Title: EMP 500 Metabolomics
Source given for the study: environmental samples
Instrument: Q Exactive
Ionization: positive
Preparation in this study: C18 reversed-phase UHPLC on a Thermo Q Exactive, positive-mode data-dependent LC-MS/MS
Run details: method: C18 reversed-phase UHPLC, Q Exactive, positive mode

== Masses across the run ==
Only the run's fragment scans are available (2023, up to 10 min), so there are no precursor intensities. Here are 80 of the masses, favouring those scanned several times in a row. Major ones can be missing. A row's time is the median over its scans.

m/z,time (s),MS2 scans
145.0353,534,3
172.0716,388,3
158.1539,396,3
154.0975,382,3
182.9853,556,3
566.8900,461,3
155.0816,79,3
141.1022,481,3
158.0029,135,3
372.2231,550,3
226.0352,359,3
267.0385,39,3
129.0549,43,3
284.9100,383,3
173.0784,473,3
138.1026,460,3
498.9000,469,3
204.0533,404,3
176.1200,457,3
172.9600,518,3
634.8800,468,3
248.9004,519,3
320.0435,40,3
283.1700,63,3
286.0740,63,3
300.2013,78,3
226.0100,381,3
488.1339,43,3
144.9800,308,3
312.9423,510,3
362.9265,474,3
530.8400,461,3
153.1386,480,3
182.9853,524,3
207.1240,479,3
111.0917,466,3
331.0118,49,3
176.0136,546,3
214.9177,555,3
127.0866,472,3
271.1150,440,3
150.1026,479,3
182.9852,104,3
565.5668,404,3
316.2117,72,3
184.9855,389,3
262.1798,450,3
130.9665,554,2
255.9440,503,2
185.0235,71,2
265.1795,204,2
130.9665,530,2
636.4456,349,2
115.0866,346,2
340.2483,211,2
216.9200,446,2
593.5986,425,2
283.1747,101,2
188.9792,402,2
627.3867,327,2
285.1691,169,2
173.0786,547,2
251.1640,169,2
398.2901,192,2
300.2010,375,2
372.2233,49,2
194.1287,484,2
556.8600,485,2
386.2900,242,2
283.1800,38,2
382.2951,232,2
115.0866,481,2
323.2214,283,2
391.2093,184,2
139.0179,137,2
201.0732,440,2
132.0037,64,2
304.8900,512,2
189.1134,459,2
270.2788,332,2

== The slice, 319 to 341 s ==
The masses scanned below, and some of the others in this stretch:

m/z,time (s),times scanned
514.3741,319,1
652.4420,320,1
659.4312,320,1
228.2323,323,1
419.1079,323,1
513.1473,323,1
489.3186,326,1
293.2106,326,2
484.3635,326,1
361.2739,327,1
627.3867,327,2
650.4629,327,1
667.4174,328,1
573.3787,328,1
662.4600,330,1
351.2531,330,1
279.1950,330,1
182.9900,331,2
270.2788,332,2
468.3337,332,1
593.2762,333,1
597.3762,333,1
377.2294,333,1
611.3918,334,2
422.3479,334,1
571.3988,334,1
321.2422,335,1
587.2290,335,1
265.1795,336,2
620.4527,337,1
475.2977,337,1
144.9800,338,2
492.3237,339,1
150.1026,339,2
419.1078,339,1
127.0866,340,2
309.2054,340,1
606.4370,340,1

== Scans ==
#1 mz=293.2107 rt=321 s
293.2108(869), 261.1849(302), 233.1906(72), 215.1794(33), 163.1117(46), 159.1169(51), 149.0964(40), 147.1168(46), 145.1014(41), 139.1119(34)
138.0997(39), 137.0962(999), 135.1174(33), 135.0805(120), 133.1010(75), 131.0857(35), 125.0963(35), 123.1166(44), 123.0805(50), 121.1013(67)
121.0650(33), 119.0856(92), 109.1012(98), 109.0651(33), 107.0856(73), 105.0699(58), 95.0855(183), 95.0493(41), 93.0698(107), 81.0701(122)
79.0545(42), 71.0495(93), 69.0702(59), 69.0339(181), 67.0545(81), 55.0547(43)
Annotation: The ion is C18H29O3+.
Peak assignments:
  m/z 293.2108 C18H29O3+ (precursor)
  m/z 261.1849 C17H25O2+ (loss of CH4O)
  m/z 233.1906 C16H25O+ (loss of C2H4O2)
  m/z 163.1117 C11H15O+
  m/z 159.1169 C12H15+
  m/z 149.0964 C10H13O+
  m/z 147.1168 C11H15+
  m/z 145.1014 C11H13+
  m/z 137.0962 C9H13O+
  m/z 135.0805 C9H11O+
  m/z 133.1010 C10H13+
  m/z 123.1166 C9H15+
  m/z 123.0805 C8H11O+
  m/z 121.1013 C9H13+
  m/z 119.0856 C9H11+
  m/z 109.1012 C8H13+
  m/z 107.0856 C8H11+
  m/z 105.0699 C8H9+
  m/z 95.0855 C7H11+
  m/z 95.0493 C6H7O+
  m/z 93.0698 C7H9+
  m/z 81.0701 C6H9+
  m/z 79.0545 C6H7+
  m/z 71.0495 C4H7O+
  m/z 69.0702 C5H9+
  m/z 69.0339 C4H5O+
  m/z 67.0545 C5H7+
  m/z 55.0547 C4H7+

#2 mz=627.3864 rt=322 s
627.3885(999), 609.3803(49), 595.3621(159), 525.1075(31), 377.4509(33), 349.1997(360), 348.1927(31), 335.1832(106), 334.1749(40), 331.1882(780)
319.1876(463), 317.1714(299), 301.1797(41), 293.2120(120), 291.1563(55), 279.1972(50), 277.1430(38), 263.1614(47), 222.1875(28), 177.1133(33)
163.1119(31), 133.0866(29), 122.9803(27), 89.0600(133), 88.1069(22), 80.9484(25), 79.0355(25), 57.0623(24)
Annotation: Ion C35H56NaO8+, likely [M+Na]+ of C35H56O8; structure open. This scan alone may not settle the call.
Peak assignments:
  m/z 627.3885 C35H56NaO8+ (precursor)
  m/z 609.3803 C35H54NaO7+ (loss of H2O)
  m/z 595.3621 C34H52NaO7+ (loss of CH4O)
  m/z 331.1882 C18H28NaO4+
  m/z 319.1876 C17H28NaO4+
  m/z 317.1714 C17H26NaO4+
  m/z 301.1797 C19H25O3+
  m/z 293.2120 C18H29O3+
  m/z 291.1563 C15H24NaO4+
  m/z 279.1972 C17H27O3+
  m/z 263.1614 C14H24NaO3+

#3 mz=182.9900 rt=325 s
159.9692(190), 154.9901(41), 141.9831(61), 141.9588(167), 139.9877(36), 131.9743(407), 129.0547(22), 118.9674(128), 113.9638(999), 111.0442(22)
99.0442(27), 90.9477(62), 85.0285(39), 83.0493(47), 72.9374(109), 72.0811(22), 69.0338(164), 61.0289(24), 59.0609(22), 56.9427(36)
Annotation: Reads as inorganic or metal-containing ion. This scan alone may not settle the call.

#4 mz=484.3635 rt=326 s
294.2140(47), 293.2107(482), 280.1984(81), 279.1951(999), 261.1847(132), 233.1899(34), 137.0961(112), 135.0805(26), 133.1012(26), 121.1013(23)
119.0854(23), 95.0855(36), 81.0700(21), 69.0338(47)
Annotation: Ion formula probably C27H50NO6+.
Peak assignments:
  m/z 293.2107 C18H29O3+
  m/z 279.1951 C17H27O3+
  m/z 261.1847 C17H25O2+
  m/z 137.0961 C9H13O+
  m/z 69.0338 C4H5O+

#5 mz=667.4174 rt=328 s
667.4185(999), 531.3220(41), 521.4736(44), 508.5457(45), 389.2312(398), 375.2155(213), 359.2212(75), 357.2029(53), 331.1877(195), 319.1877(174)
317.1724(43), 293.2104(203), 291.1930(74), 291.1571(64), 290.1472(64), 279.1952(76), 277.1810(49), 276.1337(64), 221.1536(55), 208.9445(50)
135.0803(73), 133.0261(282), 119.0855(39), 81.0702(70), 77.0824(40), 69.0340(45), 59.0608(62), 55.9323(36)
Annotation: Ranked ion formulas (unconfirmed): C38H60NaO8+ 0.13. Small ions: 119.0855 C9H11+, 81.0702 C6H9+, 69.0340 C4H5O+, 59.0608 C2H7N2+.

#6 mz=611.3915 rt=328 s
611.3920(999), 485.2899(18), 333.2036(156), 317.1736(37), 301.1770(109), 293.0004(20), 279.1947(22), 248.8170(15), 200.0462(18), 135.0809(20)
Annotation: Ion C35H56NaO7+, likely [M+Na]+ of C35H56O7; structure open. This scan alone may not settle the call.
Ranked candidates for C35H56O7 [M+Na]+:
  CC(C)=CC1CC(C2CC=C3C2(C)CCC2C(C)(CCC(=O)O)C(C(C)(C)O)CC(OC(=O)C(O)C(C)C)C32C)CO1, p=0.25
  CCOC1CC2C3(C)CCC4C(C)(CC)CCCC4(C)C3CC(OC(=O)CC(O)C(C)C)C2(C)C2=C1C(C)(O)OC2=O, p=0.11
  something else, p=0.64
Peak assignments:
  m/z 611.3920 C35H56NaO7+ (precursor)
  m/z 333.2036 C18H30NaO4+
  m/z 301.1770 C17H26NaO3+
  m/z 200.0462 C12H8O3+•
  m/z 135.0809 C9H11O+

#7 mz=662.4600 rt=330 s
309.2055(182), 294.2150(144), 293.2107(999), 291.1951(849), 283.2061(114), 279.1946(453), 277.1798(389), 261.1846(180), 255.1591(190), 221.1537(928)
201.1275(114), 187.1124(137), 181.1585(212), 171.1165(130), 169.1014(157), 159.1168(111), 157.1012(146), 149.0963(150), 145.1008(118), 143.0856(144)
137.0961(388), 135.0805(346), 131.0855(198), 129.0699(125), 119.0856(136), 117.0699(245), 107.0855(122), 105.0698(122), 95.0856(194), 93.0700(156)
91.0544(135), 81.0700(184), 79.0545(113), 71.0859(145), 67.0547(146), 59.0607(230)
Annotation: Ranked ion formulas (unconfirmed): C38H64NO8+ 0.25. Small ions: 171.1165 C13H15+, 169.1014 C13H13+, 159.1168 C12H15+, 157.1012 C12H13+, 145.1008 C11H13+, 143.0856 C11H11+, 131.0855 C10H11+, 129.0699 C10H9+, 119.0856 C9H11+, 117.0699 C9H9+, 107.0855 C8H11+, 105.0698 C8H9+, 95.0856 C7H11+, 93.0700 C7H9+, 91.0544 C7H7+, 81.0700 C6H9+, 79.0545 C6H7+, 71.0859 C5H11+, 67.0547 C5H7+, 59.0607 C2H7N2+.

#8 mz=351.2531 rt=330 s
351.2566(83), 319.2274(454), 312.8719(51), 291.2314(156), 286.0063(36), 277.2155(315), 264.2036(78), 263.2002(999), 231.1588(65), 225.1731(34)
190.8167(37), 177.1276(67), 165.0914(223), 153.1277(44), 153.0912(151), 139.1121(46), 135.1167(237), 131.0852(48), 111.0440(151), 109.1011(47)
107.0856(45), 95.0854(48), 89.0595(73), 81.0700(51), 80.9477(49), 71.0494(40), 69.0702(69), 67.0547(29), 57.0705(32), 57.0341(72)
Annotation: Ion C21H35O4+, likely [M+H]+ of C21H34O4; structure open.
Peak assignments:
  m/z 351.2566 C21H35O4+ (precursor)
  m/z 319.2274 C20H31O3+ (loss of CH4O)
  m/z 291.2314 C19H31O2+ (loss of C2H4O2)
  m/z 277.2155 C18H29O2+ (loss of C3H6O2)
  m/z 263.2002 C17H27O2+ (loss of C4H8O2)
  m/z 231.1588 C12H23O4+
  m/z 177.1276 C12H17O+
  m/z 165.0914 C10H13O2+
  m/z 153.1277 C10H17O+
  m/z 153.0912 C9H13O2+
  m/z 139.1121 C9H15O+
  m/z 135.1167 C10H15+
  m/z 131.0852 C10H11+
  m/z 111.0440 C6H7O2+
  m/z 109.1011 C8H13+
  m/z 107.0856 C8H11+
  m/z 95.0854 C7H11+
  m/z 81.0700 C6H9+
  m/z 69.0702 C5H9+
  m/z 57.0341 C3H5O+

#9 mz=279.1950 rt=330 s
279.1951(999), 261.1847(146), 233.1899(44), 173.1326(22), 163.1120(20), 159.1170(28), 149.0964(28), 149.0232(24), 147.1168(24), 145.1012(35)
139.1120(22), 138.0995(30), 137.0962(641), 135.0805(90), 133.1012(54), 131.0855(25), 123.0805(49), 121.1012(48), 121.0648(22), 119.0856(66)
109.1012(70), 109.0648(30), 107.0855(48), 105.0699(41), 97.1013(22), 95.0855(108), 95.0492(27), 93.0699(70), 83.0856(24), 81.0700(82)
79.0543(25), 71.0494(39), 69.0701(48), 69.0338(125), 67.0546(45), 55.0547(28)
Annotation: The ion is C17H27O3+.
Peak assignments:
  m/z 279.1951 C17H27O3+ (precursor)
  m/z 261.1847 C17H25O2+ (loss of H2O)
  m/z 233.1899 C16H25O+ (loss of CH2O2)
  m/z 159.1170 C12H15+
  m/z 149.0964 C10H13O+
  m/z 145.1012 C11H13+
  m/z 137.0962 C9H13O+
  m/z 135.0805 C9H11O+
  m/z 133.1012 C10H13+
  m/z 123.0805 C8H11O+
  m/z 121.1012 C9H13+
  m/z 119.0856 C9H11+
  m/z 109.1012 C8H13+
  m/z 109.0648 C7H9O+
  m/z 107.0855 C8H11+
  m/z 105.0699 C8H9+
  m/z 95.0855 C7H11+
  m/z 95.0492 C6H7O+
  m/z 93.0699 C7H9+
  m/z 81.0700 C6H9+
  m/z 71.0494 C4H7O+
  m/z 69.0701 C5H9+
  m/z 69.0338 C4H5O+
  m/z 67.0546 C5H7+
  m/z 55.0547 C4H7+

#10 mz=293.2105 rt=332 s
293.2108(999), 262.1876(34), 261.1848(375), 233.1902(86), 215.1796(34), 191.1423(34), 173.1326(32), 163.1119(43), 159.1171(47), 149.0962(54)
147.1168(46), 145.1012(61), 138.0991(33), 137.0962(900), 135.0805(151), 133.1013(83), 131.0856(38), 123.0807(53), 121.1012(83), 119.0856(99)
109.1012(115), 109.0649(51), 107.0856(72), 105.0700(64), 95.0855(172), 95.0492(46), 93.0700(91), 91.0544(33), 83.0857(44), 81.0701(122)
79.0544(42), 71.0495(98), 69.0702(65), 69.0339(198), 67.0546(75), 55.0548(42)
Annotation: The ion is C18H29O3+.
Peak assignments:
  m/z 293.2108 C18H29O3+ (precursor)
  m/z 261.1848 C17H25O2+ (loss of CH4O)
  m/z 233.1902 C16H25O+ (loss of C2H4O2)
  m/z 163.1119 C11H15O+
  m/z 159.1171 C12H15+
  m/z 149.0962 C10H13O+
  m/z 147.1168 C11H15+
  m/z 145.1012 C11H13+
  m/z 137.0962 C9H13O+
  m/z 135.0805 C9H11O+
  m/z 133.1013 C10H13+
  m/z 131.0856 C10H11+
  m/z 123.0807 C8H11O+
  m/z 121.1012 C9H13+
  m/z 119.0856 C9H11+
  m/z 109.1012 C8H13+
  m/z 109.0649 C7H9O+
  m/z 107.0856 C8H11+
  m/z 105.0700 C8H9+
  m/z 95.0855 C7H11+
  m/z 95.0492 C6H7O+
  m/z 93.0700 C7H9+
  m/z 83.0857 C6H11+
  m/z 81.0701 C6H9+
  m/z 79.0544 C6H7+
  m/z 71.0495 C4H7O+
  m/z 69.0702 C5H9+
  m/z 69.0339 C4H5O+
  m/z 67.0546 C5H7+
  m/z 55.0548 C4H7+

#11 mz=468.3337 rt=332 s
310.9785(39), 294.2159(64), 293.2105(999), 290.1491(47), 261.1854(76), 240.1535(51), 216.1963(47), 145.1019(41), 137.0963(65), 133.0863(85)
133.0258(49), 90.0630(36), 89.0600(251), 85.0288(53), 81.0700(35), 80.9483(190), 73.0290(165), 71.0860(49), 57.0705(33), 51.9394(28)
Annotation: Ranked ion formulas (unconfirmed): C26H46NO6+ 0.20. Small ions: 133.0863 C6H13O3+, 89.0600 C4H9O2+, 85.0288 C4H5O2+, 73.0290 C3H5O2+. Often a marker: 89.0600 (polyethylene glycol unit); isomers are possible.

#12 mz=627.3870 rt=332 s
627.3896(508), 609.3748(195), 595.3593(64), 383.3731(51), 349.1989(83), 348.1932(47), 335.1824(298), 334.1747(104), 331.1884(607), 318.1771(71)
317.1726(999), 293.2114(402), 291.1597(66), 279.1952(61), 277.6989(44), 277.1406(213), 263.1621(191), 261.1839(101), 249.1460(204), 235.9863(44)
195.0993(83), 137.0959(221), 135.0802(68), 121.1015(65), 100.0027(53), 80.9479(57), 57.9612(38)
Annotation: Ion C35H56NaO8+, likely [M+Na]+ of C35H56O8; structure open. This scan alone may not settle the call.
Peak assignments:
  m/z 627.3896 C35H56NaO8+ (precursor)
  m/z 609.3748 C35H54NaO7+ (loss of H2O)
  m/z 595.3593 C34H52NaO7+ (loss of CH4O)
  m/z 335.1824 C17H28NaO5+
  m/z 334.1747 C17H27NaO5+•
  m/z 317.1726 C17H26NaO4+
  m/z 293.2114 C18H29O3+
  m/z 291.1597 C17H23O4+
  m/z 279.1952 C17H27O3+
  m/z 277.1406 C14H22NaO4+
  m/z 263.1621 C14H24NaO3+
  m/z 249.1460 C13H22NaO3+
  m/z 195.0993 C9H16NaO3+
  m/z 137.0959 C9H13O+
  m/z 135.0802 C9H11O+
  m/z 121.1015 C9H13+

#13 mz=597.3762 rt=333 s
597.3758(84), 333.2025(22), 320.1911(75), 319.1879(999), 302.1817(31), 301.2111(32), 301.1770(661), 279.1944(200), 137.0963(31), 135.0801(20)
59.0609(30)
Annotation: Ion C34H54NaO7+, likely [M+Na]+ of C34H54O7; structure open. This scan alone may not settle the call.
Ranked candidates for C34H54O7 [M+Na]+:
  CCC(O)CC(=O)OC1CC2C3(C)CCC4C(C)(CC)CCCC4(C)C3CC(OC(C)=O)C2(C)C(C=O)C1C(C)=O, p=0.14
  CCOC1CC2C3(C)CCC4C(C)(CC)CCCC4(C)C3CC(OC(=O)CC(O)CC)C2(C)C2=C1C(C)(O)OC2=O, p=0.05
  something else, p=0.81
Peak assignments:
  m/z 597.3758 C34H54NaO7+ (precursor)
  m/z 319.1879 C17H28NaO4+
  m/z 301.1770 C17H26NaO3+

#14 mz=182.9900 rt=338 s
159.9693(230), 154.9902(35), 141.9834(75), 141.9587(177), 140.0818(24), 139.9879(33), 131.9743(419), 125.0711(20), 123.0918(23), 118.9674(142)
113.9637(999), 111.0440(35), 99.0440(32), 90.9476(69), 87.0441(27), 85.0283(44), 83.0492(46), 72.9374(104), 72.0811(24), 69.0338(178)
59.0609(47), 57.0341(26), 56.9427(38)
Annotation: Reads as inorganic or metal-containing ion. This scan alone may not settle the call.

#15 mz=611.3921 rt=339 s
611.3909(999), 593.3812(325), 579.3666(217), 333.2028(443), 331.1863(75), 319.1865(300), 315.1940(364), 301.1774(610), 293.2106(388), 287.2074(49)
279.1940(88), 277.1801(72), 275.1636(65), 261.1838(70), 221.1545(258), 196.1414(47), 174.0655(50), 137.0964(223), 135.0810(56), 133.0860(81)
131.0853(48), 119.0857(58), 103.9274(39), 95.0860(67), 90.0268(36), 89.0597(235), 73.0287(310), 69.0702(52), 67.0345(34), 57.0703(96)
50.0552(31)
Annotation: Ion C35H56NaO7+, likely [M+Na]+ of C35H56O7; structure open. This scan alone may not settle the call.
Ranked candidates for C35H56O7 [M+Na]+:
  CC(C)=CC1CC(C2CC=C3C2(C)CCC2C(C)(CCC(=O)O)C(C(C)(C)O)CC(OC(=O)C(O)C(C)C)C32C)CO1, p=0.25
  CCOC1CC2C3(C)CCC4C(C)(CC)CCCC4(C)C3CC(OC(=O)CC(O)C(C)C)C2(C)C2=C1C(C)(O)OC2=O, p=0.11
  something else, p=0.64
Peak assignments:
  m/z 611.3909 C35H56NaO7+ (precursor)
  m/z 593.3812 C35H54NaO6+ (loss of H2O)
  m/z 579.3666 C34H52NaO6+ (loss of CH4O)
  m/z 333.2028 C18H30NaO4+
  m/z 331.1863 C18H28NaO4+
  m/z 319.1865 C17H28NaO4+
  m/z 301.1774 C17H26NaO3+
  m/z 277.1801 C17H25O3+
  m/z 221.1545 C14H21O2+
  m/z 137.0964 C9H13O+
  m/z 135.0810 C9H11O+
  m/z 131.0853 C10H11+
  m/z 119.0857 C9H11+
  m/z 95.0860 C7H11+
  m/z 73.0287 C3H5O2+
  m/z 69.0702 C5H9+
  m/z 57.0703 C4H9+

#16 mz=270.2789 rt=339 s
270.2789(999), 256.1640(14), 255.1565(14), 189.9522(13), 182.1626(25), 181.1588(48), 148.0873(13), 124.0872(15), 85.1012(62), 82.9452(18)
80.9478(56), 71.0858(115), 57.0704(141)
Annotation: The ion is C17H36NO+.
Peak assignments:
  m/z 270.2789 C17H36NO+ (precursor)
  m/z 85.1012 C6H13+
  m/z 71.0858 C5H11+
  m/z 57.0704 C4H9+

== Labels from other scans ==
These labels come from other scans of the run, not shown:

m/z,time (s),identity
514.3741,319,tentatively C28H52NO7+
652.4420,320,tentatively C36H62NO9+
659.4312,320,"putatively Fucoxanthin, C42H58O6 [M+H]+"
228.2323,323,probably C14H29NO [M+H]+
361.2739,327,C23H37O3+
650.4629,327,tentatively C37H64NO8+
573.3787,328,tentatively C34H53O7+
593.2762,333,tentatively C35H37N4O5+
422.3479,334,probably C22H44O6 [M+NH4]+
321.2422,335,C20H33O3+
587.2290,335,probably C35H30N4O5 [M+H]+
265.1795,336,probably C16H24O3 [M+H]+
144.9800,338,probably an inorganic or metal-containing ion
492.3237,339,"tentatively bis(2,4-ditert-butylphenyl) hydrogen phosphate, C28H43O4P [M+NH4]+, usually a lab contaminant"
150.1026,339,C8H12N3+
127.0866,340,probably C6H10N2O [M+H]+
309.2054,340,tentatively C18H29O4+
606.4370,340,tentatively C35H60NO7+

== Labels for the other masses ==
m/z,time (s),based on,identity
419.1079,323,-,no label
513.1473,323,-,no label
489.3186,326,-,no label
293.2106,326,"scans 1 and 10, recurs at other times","C18H29O3+ (perhaps background, or a peak's tail)"
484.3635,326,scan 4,tentatively C27H50NO6+
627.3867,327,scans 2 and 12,probably C35H56O8 [M+Na]+
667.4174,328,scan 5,no label
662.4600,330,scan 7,no label
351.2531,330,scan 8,probably C21H34O4 [M+H]+
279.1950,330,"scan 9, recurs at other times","C17H27O3+ (perhaps background, or a peak's tail)"
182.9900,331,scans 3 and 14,probably an inorganic or metal-containing ion
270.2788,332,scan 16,C17H36NO+
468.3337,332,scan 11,no label
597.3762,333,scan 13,probably C34H54O7 [M+Na]+
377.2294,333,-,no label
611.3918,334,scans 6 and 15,probably C35H56O7 [M+Na]+
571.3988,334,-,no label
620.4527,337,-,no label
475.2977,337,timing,"probably [M+H]+ of the molecule that gives 492.3237 (C28H43O4P), usually a lab contaminant"
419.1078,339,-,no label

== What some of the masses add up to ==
- At 339 s, 2 masses probably come from one molecule, tentatively bis(2,4-ditert-butylphenyl) hydrogen phosphate (C28H43O4P), usually a lab contaminant: 492.3237 [M+NH4]+ and 475.2977 [M+H]+.